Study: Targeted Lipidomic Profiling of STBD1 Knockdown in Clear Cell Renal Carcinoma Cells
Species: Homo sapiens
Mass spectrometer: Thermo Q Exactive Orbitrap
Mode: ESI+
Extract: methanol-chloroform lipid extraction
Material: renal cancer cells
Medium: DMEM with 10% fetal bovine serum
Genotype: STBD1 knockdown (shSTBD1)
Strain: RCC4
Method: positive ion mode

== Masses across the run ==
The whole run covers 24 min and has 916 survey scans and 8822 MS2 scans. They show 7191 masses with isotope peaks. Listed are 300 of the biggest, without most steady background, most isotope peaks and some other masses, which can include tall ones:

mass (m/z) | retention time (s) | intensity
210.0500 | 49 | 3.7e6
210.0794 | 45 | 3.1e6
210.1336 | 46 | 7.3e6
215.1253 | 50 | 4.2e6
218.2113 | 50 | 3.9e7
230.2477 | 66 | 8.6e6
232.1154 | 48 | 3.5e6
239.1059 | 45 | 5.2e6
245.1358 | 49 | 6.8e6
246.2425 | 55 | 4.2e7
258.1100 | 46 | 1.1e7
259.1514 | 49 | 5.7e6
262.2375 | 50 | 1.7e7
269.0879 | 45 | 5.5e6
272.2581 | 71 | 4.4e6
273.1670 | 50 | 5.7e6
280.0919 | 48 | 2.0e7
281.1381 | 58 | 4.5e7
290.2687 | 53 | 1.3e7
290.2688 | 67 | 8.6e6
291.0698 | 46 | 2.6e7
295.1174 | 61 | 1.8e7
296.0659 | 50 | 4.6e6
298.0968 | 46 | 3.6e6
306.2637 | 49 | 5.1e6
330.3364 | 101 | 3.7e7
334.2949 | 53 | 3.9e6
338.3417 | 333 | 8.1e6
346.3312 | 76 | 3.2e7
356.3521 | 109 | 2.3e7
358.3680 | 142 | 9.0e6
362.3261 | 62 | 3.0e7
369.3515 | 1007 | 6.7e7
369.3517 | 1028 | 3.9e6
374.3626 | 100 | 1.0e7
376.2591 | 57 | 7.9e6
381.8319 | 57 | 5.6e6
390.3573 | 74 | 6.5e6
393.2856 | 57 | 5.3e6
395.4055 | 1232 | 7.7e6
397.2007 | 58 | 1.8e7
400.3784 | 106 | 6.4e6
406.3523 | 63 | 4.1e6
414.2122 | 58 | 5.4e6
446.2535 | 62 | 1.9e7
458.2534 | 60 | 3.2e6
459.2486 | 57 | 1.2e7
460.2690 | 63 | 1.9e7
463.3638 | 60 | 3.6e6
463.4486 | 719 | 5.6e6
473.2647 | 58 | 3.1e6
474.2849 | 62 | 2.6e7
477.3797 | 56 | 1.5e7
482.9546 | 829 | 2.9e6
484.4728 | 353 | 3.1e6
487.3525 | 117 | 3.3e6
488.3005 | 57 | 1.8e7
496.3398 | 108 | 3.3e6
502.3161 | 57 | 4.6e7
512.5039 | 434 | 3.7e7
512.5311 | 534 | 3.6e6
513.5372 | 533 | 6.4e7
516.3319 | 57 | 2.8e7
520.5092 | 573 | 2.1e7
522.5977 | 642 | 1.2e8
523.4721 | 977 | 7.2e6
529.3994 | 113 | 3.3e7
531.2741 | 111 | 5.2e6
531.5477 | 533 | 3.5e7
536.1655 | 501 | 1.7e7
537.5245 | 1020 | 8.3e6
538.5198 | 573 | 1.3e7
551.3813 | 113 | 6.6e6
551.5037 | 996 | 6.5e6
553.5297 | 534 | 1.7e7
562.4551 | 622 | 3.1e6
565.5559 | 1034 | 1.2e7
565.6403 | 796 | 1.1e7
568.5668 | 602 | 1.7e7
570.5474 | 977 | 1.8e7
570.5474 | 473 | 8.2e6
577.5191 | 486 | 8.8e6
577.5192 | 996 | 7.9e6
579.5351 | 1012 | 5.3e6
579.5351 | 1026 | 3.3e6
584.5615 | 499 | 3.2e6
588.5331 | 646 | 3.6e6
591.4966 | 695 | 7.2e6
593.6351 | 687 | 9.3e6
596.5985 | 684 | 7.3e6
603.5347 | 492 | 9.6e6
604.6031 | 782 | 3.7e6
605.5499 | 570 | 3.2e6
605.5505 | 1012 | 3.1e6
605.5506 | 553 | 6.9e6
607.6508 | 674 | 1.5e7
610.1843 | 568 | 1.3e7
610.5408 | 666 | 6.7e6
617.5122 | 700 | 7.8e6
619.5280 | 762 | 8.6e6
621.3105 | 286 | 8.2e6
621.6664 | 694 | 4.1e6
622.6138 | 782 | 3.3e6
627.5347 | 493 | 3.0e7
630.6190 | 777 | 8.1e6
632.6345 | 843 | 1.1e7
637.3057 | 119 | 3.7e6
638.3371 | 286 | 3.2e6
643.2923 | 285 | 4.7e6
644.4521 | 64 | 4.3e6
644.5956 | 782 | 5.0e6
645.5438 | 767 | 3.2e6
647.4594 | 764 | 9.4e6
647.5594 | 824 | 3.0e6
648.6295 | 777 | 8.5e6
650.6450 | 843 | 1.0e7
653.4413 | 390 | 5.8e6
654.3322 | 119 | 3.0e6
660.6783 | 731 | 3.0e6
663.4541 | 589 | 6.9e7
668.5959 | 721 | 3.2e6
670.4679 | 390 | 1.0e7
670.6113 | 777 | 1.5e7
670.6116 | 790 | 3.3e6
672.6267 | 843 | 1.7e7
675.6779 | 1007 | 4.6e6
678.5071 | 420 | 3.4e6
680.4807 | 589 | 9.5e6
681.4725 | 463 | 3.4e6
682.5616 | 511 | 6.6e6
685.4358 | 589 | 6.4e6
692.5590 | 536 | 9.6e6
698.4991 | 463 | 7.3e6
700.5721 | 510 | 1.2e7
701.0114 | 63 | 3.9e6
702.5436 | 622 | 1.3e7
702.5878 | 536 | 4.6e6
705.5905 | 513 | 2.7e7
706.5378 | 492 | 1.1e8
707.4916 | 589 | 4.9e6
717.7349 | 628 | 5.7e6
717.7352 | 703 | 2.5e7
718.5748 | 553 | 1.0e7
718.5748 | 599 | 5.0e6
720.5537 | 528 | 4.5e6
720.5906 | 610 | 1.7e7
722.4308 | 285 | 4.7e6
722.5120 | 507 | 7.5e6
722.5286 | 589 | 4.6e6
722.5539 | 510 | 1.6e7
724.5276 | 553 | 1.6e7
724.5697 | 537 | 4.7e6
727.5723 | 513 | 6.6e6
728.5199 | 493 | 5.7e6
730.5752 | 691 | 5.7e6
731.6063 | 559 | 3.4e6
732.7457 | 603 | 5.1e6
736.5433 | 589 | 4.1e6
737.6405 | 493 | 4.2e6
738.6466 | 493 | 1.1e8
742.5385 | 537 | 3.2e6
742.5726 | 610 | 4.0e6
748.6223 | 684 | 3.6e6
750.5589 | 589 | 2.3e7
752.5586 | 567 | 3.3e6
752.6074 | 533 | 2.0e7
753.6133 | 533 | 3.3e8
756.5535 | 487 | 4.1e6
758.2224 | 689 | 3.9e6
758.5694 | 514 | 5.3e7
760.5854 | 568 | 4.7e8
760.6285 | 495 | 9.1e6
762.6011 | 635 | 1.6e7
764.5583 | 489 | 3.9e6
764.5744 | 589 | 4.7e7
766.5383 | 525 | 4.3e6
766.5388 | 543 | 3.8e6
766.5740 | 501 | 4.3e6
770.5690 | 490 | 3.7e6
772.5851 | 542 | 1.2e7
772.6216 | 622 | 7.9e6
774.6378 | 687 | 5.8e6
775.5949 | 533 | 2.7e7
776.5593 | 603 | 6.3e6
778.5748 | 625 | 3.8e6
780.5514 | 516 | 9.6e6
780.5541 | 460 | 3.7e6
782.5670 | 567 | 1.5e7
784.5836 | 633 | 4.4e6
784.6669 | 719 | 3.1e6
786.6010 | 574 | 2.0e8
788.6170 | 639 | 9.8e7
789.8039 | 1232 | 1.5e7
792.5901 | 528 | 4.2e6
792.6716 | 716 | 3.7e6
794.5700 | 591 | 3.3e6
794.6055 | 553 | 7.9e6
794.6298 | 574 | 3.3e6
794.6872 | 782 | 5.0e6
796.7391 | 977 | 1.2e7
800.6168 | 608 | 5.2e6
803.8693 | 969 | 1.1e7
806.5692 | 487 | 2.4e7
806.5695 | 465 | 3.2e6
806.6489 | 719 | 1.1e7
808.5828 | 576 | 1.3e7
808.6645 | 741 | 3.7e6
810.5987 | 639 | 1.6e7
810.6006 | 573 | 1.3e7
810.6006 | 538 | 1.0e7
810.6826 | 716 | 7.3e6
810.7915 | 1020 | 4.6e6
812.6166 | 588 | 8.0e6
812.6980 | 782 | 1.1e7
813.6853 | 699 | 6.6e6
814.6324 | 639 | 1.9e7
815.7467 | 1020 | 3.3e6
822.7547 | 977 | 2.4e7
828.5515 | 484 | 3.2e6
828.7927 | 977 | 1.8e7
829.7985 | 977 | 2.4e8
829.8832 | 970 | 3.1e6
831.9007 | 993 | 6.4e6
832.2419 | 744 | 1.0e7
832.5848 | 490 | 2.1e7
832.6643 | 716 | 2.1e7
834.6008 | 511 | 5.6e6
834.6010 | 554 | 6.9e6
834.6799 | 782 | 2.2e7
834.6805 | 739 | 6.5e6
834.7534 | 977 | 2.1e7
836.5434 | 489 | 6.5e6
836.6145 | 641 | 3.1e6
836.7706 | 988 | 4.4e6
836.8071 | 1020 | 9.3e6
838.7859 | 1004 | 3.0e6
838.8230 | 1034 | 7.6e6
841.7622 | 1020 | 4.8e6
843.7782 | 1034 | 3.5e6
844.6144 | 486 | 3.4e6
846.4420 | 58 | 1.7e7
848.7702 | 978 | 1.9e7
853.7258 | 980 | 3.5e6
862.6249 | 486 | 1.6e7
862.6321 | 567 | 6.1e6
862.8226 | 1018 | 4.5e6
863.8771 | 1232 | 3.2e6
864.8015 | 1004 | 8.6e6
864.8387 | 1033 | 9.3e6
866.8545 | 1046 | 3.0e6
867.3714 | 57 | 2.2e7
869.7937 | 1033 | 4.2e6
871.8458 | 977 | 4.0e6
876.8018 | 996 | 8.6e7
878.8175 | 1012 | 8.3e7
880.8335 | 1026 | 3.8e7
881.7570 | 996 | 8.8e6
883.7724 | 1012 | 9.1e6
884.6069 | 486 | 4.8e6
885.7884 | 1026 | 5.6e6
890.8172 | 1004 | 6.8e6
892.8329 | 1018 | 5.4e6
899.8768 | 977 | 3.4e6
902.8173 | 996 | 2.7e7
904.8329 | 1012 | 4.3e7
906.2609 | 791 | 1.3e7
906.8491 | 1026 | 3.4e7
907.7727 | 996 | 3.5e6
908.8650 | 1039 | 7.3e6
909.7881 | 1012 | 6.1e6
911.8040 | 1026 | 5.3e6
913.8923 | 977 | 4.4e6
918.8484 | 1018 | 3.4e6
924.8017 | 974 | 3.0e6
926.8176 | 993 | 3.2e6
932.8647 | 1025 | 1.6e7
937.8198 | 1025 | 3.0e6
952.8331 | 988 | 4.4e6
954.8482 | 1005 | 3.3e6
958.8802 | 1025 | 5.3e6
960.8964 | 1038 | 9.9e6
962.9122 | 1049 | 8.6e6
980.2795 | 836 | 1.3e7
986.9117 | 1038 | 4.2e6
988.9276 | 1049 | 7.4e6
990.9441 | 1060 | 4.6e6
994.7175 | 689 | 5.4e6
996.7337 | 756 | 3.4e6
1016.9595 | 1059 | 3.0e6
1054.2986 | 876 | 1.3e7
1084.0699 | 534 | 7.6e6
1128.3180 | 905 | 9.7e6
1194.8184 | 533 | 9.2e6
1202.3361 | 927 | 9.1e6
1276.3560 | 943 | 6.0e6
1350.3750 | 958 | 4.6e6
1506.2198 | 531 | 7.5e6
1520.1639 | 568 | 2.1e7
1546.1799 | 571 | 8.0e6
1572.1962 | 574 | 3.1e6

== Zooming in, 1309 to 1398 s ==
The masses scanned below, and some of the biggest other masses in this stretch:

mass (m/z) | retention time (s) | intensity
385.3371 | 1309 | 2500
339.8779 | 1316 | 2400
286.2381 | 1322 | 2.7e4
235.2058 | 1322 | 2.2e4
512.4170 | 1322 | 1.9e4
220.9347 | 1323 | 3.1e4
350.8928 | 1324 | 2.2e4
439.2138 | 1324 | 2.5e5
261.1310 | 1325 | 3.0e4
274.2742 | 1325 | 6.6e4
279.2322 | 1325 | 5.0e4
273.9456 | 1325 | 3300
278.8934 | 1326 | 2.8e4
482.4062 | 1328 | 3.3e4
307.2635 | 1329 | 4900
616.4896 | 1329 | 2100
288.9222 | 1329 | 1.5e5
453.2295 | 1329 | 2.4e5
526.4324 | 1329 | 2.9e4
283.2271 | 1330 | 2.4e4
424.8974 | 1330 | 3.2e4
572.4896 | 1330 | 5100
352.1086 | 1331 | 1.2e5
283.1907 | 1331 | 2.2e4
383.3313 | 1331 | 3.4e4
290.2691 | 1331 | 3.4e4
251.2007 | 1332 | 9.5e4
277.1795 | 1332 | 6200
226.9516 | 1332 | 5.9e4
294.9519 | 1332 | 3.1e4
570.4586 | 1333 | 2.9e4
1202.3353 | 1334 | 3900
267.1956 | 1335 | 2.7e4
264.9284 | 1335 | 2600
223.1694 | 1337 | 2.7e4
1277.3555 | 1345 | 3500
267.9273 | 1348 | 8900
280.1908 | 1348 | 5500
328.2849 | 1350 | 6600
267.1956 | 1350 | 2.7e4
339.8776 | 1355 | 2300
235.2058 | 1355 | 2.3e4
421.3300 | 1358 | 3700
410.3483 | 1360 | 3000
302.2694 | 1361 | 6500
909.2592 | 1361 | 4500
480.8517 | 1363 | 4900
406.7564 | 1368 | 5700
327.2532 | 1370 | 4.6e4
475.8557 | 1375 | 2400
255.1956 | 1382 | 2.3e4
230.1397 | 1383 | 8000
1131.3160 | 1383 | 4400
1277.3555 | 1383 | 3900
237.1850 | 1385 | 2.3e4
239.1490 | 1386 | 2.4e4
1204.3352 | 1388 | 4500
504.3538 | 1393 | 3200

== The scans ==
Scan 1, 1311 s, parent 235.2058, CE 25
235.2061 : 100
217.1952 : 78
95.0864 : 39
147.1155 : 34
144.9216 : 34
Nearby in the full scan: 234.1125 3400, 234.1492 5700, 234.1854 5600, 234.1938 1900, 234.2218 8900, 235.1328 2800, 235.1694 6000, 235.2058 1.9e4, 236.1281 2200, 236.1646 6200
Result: The ion is C16H27O+.
Fragment ions:
235.2061 precursor
217.1952 C16H25+ (H2O lost)
95.0864 C7H11+ (C9H16O lost)

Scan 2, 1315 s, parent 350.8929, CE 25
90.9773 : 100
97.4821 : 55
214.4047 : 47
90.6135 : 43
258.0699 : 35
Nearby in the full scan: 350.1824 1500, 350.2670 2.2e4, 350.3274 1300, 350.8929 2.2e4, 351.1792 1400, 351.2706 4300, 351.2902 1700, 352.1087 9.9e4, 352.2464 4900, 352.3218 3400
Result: Likely inorganic or metal-containing ion. This scan alone may not settle the call.

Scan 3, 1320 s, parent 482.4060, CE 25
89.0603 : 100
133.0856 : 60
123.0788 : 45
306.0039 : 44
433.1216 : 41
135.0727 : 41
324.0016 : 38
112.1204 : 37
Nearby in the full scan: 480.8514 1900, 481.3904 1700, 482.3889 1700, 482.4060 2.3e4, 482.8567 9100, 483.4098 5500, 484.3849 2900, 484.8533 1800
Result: The ion is C25H56NO7+. This scan alone may not settle the call. Much of the strong signal is not assigned to this ion.

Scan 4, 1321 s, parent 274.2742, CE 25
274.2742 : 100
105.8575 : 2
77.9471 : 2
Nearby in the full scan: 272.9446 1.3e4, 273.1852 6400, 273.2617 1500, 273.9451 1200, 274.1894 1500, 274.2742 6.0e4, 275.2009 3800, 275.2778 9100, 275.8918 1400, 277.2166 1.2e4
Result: Best ion formula, uncertain: C16H36NO2+. This scan alone may not settle the call.

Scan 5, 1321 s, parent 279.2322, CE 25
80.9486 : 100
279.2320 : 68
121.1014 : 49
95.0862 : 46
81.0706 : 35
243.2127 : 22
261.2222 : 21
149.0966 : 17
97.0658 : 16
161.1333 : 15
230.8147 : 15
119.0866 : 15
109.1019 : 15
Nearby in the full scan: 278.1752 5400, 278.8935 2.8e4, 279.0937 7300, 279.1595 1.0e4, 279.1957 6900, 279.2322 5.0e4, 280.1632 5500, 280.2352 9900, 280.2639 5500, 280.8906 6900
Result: The ion is C18H31O2+. The spectrum may be mixed.
Fragment ions:
279.2320 precursor
261.2222 C18H29O+ (H2O lost)
243.2127 C18H27+ (2 H2O lost)
161.1333 C12H17+ (C6H14O2 lost)
149.0966 C10H13O+ (C8H18O lost)
121.1014 C9H13+ (C9H18O2 lost)
119.0866 C9H11+ (C9H20O2 lost)
109.1019 C8H13+ (C10H18O2 lost)
97.0658 C6H9O+ (C12H22O lost)
95.0862 C7H11+ (C11H20O2 lost)
81.0706 C6H9+ (C12H22O2 lost)

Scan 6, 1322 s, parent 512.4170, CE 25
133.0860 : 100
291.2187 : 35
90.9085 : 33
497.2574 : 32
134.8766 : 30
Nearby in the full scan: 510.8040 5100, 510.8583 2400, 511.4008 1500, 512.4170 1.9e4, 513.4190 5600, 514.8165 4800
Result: The ion is C26H58NO8+. This scan alone may not settle the call. Much of the strong signal is not assigned to this ion.

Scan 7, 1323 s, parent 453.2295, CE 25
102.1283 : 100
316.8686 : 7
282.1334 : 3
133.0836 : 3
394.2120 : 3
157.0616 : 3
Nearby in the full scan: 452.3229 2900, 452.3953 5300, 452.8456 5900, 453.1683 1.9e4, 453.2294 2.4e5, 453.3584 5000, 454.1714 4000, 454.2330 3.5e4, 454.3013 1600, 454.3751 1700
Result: By mass alone: 102.1283 C6H16N+. No formula scored well. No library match.

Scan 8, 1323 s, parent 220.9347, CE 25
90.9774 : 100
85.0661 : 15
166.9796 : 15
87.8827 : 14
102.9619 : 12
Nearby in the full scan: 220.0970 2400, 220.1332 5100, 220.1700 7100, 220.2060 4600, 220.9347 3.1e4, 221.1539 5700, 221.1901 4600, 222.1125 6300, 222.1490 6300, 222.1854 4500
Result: Likely inorganic or metal-containing ion.

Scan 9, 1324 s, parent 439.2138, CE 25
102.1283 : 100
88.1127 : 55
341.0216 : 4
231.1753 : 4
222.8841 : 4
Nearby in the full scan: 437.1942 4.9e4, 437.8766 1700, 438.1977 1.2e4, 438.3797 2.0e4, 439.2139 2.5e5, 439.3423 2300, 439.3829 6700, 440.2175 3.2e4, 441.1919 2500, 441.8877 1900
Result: By mass alone: 102.1283 C6H16N+, 88.1127 C5H14N+. Ranked ion formulas (unconfirmed): C27H27N4O2+ 0.12. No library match.

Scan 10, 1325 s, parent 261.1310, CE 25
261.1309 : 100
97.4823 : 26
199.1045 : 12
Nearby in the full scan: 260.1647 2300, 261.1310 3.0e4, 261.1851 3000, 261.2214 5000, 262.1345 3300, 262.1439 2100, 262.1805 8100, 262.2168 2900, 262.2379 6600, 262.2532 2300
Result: Best ion formula, uncertain: C10H22NaO6+. This ion alone may not settle the call.

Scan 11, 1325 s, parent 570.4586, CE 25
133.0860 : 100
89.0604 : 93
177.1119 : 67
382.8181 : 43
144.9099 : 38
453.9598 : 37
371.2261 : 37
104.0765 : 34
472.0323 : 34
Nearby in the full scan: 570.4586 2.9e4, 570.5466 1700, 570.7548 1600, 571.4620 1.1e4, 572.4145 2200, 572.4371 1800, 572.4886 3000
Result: Best ion formula, uncertain: C29H64NO9+. This scan alone may not settle the call.

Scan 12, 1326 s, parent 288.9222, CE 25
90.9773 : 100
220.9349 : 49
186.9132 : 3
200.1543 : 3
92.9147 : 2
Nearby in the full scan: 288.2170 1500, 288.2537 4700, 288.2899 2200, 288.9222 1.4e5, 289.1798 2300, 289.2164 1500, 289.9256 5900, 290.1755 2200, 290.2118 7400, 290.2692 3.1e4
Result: Likely inorganic or metal-containing ion.

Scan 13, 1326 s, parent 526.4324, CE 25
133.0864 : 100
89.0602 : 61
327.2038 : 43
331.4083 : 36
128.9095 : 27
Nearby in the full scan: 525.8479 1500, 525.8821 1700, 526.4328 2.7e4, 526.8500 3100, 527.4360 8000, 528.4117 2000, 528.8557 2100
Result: Best ion formula, uncertain: C27H60NO8+.
Ranked candidates for C27H56O8 [M+NH4]+:
CCCCCCCCCCCCCOCCOCCOCCOCCOCCOCCOCCO, p=12%
something else, p=88%
Fragment ions:
327.2038 C14H31O8+ (C13H29N lost)

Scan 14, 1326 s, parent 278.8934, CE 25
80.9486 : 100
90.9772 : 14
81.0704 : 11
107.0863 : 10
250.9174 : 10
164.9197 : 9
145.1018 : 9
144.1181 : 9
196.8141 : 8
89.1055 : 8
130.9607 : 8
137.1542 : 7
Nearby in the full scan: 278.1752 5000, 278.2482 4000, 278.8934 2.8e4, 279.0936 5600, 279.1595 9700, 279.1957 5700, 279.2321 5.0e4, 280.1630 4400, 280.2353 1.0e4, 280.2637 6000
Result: Likely inorganic or metal-containing ion. The spectrum may be mixed.

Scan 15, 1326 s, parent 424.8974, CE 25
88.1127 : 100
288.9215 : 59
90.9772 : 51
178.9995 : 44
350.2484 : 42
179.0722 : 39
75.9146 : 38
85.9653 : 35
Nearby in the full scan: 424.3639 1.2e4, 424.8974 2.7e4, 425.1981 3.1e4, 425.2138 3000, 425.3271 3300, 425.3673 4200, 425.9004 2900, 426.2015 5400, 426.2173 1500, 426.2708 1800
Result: Likely inorganic or metal-containing ion. This scan alone may not settle the call. The spectrum may be mixed.

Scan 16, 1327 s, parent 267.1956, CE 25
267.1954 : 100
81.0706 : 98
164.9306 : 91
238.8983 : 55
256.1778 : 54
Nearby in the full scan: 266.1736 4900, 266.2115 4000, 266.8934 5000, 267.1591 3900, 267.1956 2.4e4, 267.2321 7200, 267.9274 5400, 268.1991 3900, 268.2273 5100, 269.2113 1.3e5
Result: Best ion formula, uncertain: C16H27O3+.

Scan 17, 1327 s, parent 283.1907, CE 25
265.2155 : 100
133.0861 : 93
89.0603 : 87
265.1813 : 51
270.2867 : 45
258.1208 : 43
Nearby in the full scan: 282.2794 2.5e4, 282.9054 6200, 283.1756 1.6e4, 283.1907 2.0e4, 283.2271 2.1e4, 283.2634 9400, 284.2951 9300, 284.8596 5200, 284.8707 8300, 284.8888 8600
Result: Best ion formula, uncertain: C16H27O4+. This scan alone may not settle the call. The spectrum may be mixed.
Fragment ions:
265.1813 C16H25O3+ (H2O lost)

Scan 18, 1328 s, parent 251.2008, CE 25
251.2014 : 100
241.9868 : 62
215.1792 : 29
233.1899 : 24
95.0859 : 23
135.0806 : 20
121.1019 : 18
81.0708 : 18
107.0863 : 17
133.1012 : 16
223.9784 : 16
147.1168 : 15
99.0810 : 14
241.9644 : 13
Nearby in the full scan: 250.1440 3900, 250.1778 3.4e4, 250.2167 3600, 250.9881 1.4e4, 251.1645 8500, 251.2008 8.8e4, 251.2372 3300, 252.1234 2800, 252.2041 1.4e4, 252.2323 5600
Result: The ion is C16H27O2+.
Fragment ions:
251.2014 precursor
147.1168 C11H15+ (C5H12O2 lost)
135.0806 C9H11O+ (C7H16O lost)
133.1012 C10H13+ (C6H14O2 lost)
121.1019 C9H13+ (C7H14O2 lost)
107.0863 C8H11+ (C8H16O2 lost)
99.0810 C6H11O+ (C10H16O lost)
95.0859 C7H11+ (C9H16O2 lost)
81.0708 C6H9+ (C10H18O2 lost)

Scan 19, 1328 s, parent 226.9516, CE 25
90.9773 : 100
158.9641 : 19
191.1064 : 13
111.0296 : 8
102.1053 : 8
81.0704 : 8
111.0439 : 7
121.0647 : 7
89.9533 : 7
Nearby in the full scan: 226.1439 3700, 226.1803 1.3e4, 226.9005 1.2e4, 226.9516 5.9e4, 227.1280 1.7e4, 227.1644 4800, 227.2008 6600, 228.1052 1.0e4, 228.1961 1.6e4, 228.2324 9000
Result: Likely salt cluster ion.

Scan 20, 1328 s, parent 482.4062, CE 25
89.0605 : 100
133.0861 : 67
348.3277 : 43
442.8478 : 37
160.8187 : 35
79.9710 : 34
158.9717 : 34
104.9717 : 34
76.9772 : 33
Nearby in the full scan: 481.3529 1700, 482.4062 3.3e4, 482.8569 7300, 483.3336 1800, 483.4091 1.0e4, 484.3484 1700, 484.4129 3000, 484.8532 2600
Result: The ion is C25H56NO7+. Likely class: Organooxygen compounds. This scan alone may not settle the call.
Fragment ions:
348.3277 C23H42NO+

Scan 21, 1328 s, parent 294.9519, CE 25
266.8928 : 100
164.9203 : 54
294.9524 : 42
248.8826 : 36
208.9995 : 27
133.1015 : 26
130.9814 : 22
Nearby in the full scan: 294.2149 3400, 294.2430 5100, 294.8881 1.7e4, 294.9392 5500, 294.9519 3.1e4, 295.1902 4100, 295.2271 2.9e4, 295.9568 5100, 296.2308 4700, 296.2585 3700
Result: Likely inorganic or metal-containing ion. This scan alone may not settle the call. The spectrum may be mixed.

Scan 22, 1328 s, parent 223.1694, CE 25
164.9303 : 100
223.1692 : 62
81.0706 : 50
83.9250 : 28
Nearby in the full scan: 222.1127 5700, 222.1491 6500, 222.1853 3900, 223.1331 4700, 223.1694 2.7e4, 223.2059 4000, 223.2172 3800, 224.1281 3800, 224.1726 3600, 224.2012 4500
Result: The ion is C14H23O2+. This scan alone may not settle the call.

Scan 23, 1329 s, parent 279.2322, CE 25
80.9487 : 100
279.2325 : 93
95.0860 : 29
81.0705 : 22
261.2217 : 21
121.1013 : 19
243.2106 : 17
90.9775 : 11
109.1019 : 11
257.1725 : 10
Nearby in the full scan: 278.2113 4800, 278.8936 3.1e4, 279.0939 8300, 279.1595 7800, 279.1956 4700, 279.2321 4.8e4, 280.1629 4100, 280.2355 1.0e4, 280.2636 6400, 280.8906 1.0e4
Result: The ion is C18H31O2+. The spectrum may be mixed.

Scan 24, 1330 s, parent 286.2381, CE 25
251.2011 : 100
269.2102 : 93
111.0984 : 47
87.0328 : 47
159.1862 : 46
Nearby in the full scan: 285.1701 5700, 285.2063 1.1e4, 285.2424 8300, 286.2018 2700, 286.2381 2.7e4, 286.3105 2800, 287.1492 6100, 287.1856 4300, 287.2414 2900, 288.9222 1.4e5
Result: Best ion formula, uncertain: C16H32NO3+.

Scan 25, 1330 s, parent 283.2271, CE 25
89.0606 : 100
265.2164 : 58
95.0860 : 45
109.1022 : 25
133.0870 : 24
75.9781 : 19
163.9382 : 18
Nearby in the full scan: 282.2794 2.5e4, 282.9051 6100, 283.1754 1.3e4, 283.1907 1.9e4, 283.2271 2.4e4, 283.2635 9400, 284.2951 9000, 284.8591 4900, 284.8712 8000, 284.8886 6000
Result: C17H31O3+; most likely C17H30O3 as [M+H]+. No structure assigned. The spectrum may be mixed.
Fragment ions:
109.1022 C8H13+ (C9H18O3 lost)
95.0860 C7H11+ (C10H20O3 lost)

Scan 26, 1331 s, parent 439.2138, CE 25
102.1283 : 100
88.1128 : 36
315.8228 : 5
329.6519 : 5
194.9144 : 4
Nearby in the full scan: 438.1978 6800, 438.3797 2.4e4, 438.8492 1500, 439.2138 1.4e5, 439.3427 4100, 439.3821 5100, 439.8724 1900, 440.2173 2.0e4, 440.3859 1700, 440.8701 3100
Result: By mass alone: 102.1283 C6H16N+, 88.1128 C5H14N+. No formula scored well. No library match.

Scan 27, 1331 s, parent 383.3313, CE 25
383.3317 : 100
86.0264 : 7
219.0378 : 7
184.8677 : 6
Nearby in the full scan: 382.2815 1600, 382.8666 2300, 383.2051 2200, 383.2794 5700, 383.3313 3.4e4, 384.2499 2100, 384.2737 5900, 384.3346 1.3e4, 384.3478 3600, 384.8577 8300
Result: Best ion formula, uncertain: C27H43O+. This scan alone may not settle the call.

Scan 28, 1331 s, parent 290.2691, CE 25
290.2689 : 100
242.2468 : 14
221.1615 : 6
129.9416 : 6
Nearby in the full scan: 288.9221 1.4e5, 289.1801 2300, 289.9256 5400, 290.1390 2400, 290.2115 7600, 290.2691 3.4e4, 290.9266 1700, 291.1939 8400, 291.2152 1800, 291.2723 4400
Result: Best ion formula, uncertain: C16H36NO3+.

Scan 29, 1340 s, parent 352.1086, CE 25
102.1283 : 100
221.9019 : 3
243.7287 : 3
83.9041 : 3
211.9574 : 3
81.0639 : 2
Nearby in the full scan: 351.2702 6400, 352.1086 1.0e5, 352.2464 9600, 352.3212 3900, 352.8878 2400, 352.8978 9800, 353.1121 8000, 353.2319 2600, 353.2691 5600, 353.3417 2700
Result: By mass alone: 102.1283 C6H16N+. Ranked ion formulas (unconfirmed): C9H22NO13+ 0.45. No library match.

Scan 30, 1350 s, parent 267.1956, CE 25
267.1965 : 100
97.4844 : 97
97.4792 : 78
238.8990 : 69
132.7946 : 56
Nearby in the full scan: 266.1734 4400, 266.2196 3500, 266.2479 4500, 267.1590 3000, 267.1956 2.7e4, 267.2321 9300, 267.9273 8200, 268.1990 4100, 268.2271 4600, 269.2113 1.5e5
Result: Best ion formula, uncertain: C16H27O3+. This scan alone may not settle the call. Much of the strong signal is not assigned to this ion.

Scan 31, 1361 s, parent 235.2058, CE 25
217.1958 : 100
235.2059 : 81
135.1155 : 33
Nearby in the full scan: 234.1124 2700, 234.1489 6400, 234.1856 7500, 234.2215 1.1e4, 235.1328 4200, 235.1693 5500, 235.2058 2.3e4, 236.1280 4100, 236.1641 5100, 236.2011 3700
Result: The ion is C16H27O+. This scan alone may not settle the call.
Ranked candidates for C16H26O [M+H]+:
CC1=CCCC(C)(C)C1C=CC(=O)CC(C)C, p=10%
1-(1-adamantyl)cyclohexan-1-ol, OC1(C23CC4CC(CC(C4)C2)C3)CCCCC1, p=6%
something else, p=84%
Fragment ions:
235.2059 precursor
217.1958 C16H25+ (H2O lost)

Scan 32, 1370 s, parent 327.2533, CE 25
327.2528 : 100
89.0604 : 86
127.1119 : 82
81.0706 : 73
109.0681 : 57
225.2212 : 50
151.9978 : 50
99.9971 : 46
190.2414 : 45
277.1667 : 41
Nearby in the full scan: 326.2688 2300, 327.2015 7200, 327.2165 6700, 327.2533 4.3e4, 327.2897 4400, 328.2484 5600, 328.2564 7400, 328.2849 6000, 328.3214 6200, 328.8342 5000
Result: Best ion formula, uncertain: C19H35O4+.

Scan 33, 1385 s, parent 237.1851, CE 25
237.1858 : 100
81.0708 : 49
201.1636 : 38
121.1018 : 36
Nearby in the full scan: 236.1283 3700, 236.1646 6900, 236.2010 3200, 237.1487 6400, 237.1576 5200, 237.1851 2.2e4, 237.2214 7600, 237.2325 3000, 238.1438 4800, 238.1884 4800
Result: The ion is C15H25O2+.
Ranked candidates:
CC1C(OC2(C)C3CC4CC3CC42)OC1(C)C as [M+H]+, p=7%
CC1=CCC2C(CC2(C)C)C(O)(CO)CCC1O as [M+H-H2O]+, p=5%
C=C1CCC2C(CC2(C)C)C(O)(CO)CCC1O as [M+H-H2O]+, p=3%
something else, p=85%
Fragment ions:
237.1858 precursor
121.1018 C9H13+ (C6H12O2 lost)
81.0708 C6H9+ (C9H16O2 lost)

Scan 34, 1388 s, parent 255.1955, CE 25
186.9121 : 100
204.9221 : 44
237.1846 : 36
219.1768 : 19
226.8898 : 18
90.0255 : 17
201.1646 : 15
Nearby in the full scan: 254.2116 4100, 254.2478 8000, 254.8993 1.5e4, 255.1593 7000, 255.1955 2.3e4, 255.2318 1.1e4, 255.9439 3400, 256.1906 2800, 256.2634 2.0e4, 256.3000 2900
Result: Best ion formula, uncertain: C15H27O3+. This scan alone may not settle the call. Much of the strong signal is not assigned to this ion. The spectrum may be mixed.

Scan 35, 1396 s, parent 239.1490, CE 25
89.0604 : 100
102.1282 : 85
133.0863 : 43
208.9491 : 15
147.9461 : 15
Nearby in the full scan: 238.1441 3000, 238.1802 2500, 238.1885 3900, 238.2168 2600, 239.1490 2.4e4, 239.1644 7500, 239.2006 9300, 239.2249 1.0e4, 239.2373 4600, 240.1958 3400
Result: The ion is C10H23O6+. Likely class: Organooxygen compounds. Possibly formed in the source.
Fragment ions:
133.0863 C6H13O3+ (C4H10O3 lost)
89.0604 C4H9O2+ (C6H14O4 lost)

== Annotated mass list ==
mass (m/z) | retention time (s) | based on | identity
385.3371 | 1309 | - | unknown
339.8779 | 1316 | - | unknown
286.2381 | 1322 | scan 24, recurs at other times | tentatively C16H32NO3+ (perhaps background, or a peak's tail)
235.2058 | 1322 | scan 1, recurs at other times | C16H27O+ (perhaps background, or a peak's tail)
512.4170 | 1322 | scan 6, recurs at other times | probably C26H58NO8+ (the spectrum may be mixed) (perhaps background, or a peak's tail)
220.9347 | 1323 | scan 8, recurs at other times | probably an inorganic or metal-containing ion (perhaps background, or a peak's tail)
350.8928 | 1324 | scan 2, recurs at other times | probably an inorganic or metal-containing ion (perhaps background, or a peak's tail)
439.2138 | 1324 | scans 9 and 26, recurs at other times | unknown (perhaps background, or a peak's tail)
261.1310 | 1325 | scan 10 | tentatively C10H22NaO6+
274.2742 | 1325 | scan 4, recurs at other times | tentatively C16H36NO2+ (perhaps background, or a peak's tail)
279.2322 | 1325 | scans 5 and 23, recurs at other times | C18H31O2+ (the spectrum may be mixed) (perhaps background, or a peak's tail)
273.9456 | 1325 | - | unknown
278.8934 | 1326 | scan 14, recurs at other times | probably an inorganic or metal-containing ion (perhaps background, or a peak's tail)
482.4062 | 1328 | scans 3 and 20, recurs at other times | probably C25H56NO7+ (the spectrum may be mixed) (perhaps background, or a peak's tail)
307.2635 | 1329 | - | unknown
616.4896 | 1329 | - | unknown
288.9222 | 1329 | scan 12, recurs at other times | probably an inorganic or metal-containing ion (perhaps background, or a peak's tail)
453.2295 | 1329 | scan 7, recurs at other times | unknown (perhaps background, or a peak's tail)
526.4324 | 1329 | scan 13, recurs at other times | tentatively C27H60NO8+ (perhaps background, or a peak's tail)
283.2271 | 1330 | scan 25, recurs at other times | probably C17H30O3 [M+H]+ (the spectrum may be mixed) (perhaps background, or a peak's tail)
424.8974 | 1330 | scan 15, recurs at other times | probably an inorganic or metal-containing ion (perhaps background, or a peak's tail)
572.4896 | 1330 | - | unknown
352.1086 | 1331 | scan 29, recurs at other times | unknown (perhaps background, or a peak's tail)
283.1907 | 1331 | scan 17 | tentatively C16H27O4+ (the spectrum may be mixed)
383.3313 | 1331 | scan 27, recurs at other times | tentatively C27H43O+ (perhaps background, or a peak's tail)
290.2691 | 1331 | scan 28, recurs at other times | tentatively C16H36NO3+ (perhaps background, or a peak's tail)
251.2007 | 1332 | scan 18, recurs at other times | C16H27O2+ (perhaps background, or a peak's tail)
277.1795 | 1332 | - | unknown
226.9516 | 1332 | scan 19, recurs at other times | probably a salt cluster ion (perhaps background, or a peak's tail)
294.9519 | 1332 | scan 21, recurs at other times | probably an inorganic or metal-containing ion (perhaps background, or a peak's tail)
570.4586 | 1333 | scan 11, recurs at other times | tentatively C29H64NO9+ (perhaps background, or a peak's tail)
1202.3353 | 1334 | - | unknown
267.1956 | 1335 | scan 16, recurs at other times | tentatively C16H27O3+ (perhaps background, or a peak's tail)
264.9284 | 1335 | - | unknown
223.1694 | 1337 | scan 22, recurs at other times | probably C14H23O2+ (perhaps background, or a peak's tail)
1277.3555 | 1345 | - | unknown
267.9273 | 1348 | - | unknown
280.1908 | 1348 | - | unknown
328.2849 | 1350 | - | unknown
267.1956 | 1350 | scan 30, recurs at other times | tentatively C16H27O3+ (the spectrum may be mixed) (perhaps background, or a peak's tail)
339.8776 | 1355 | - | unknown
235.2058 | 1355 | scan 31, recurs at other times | probably C16H27O+ (perhaps background, or a peak's tail)
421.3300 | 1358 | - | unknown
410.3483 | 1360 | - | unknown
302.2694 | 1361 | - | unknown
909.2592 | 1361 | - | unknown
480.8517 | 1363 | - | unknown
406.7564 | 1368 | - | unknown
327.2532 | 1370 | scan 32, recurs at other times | tentatively C19H35O4+ (perhaps background, or a peak's tail)
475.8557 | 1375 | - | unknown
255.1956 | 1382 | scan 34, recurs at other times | tentatively C15H27O3+ (the spectrum may be mixed) (perhaps background, or a peak's tail)
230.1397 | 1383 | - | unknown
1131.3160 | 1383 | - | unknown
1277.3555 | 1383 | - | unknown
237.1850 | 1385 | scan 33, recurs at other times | C15H25O2+ (perhaps background, or a peak's tail)
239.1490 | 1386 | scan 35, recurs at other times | C10H23O6+ (perhaps background, or a peak's tail)
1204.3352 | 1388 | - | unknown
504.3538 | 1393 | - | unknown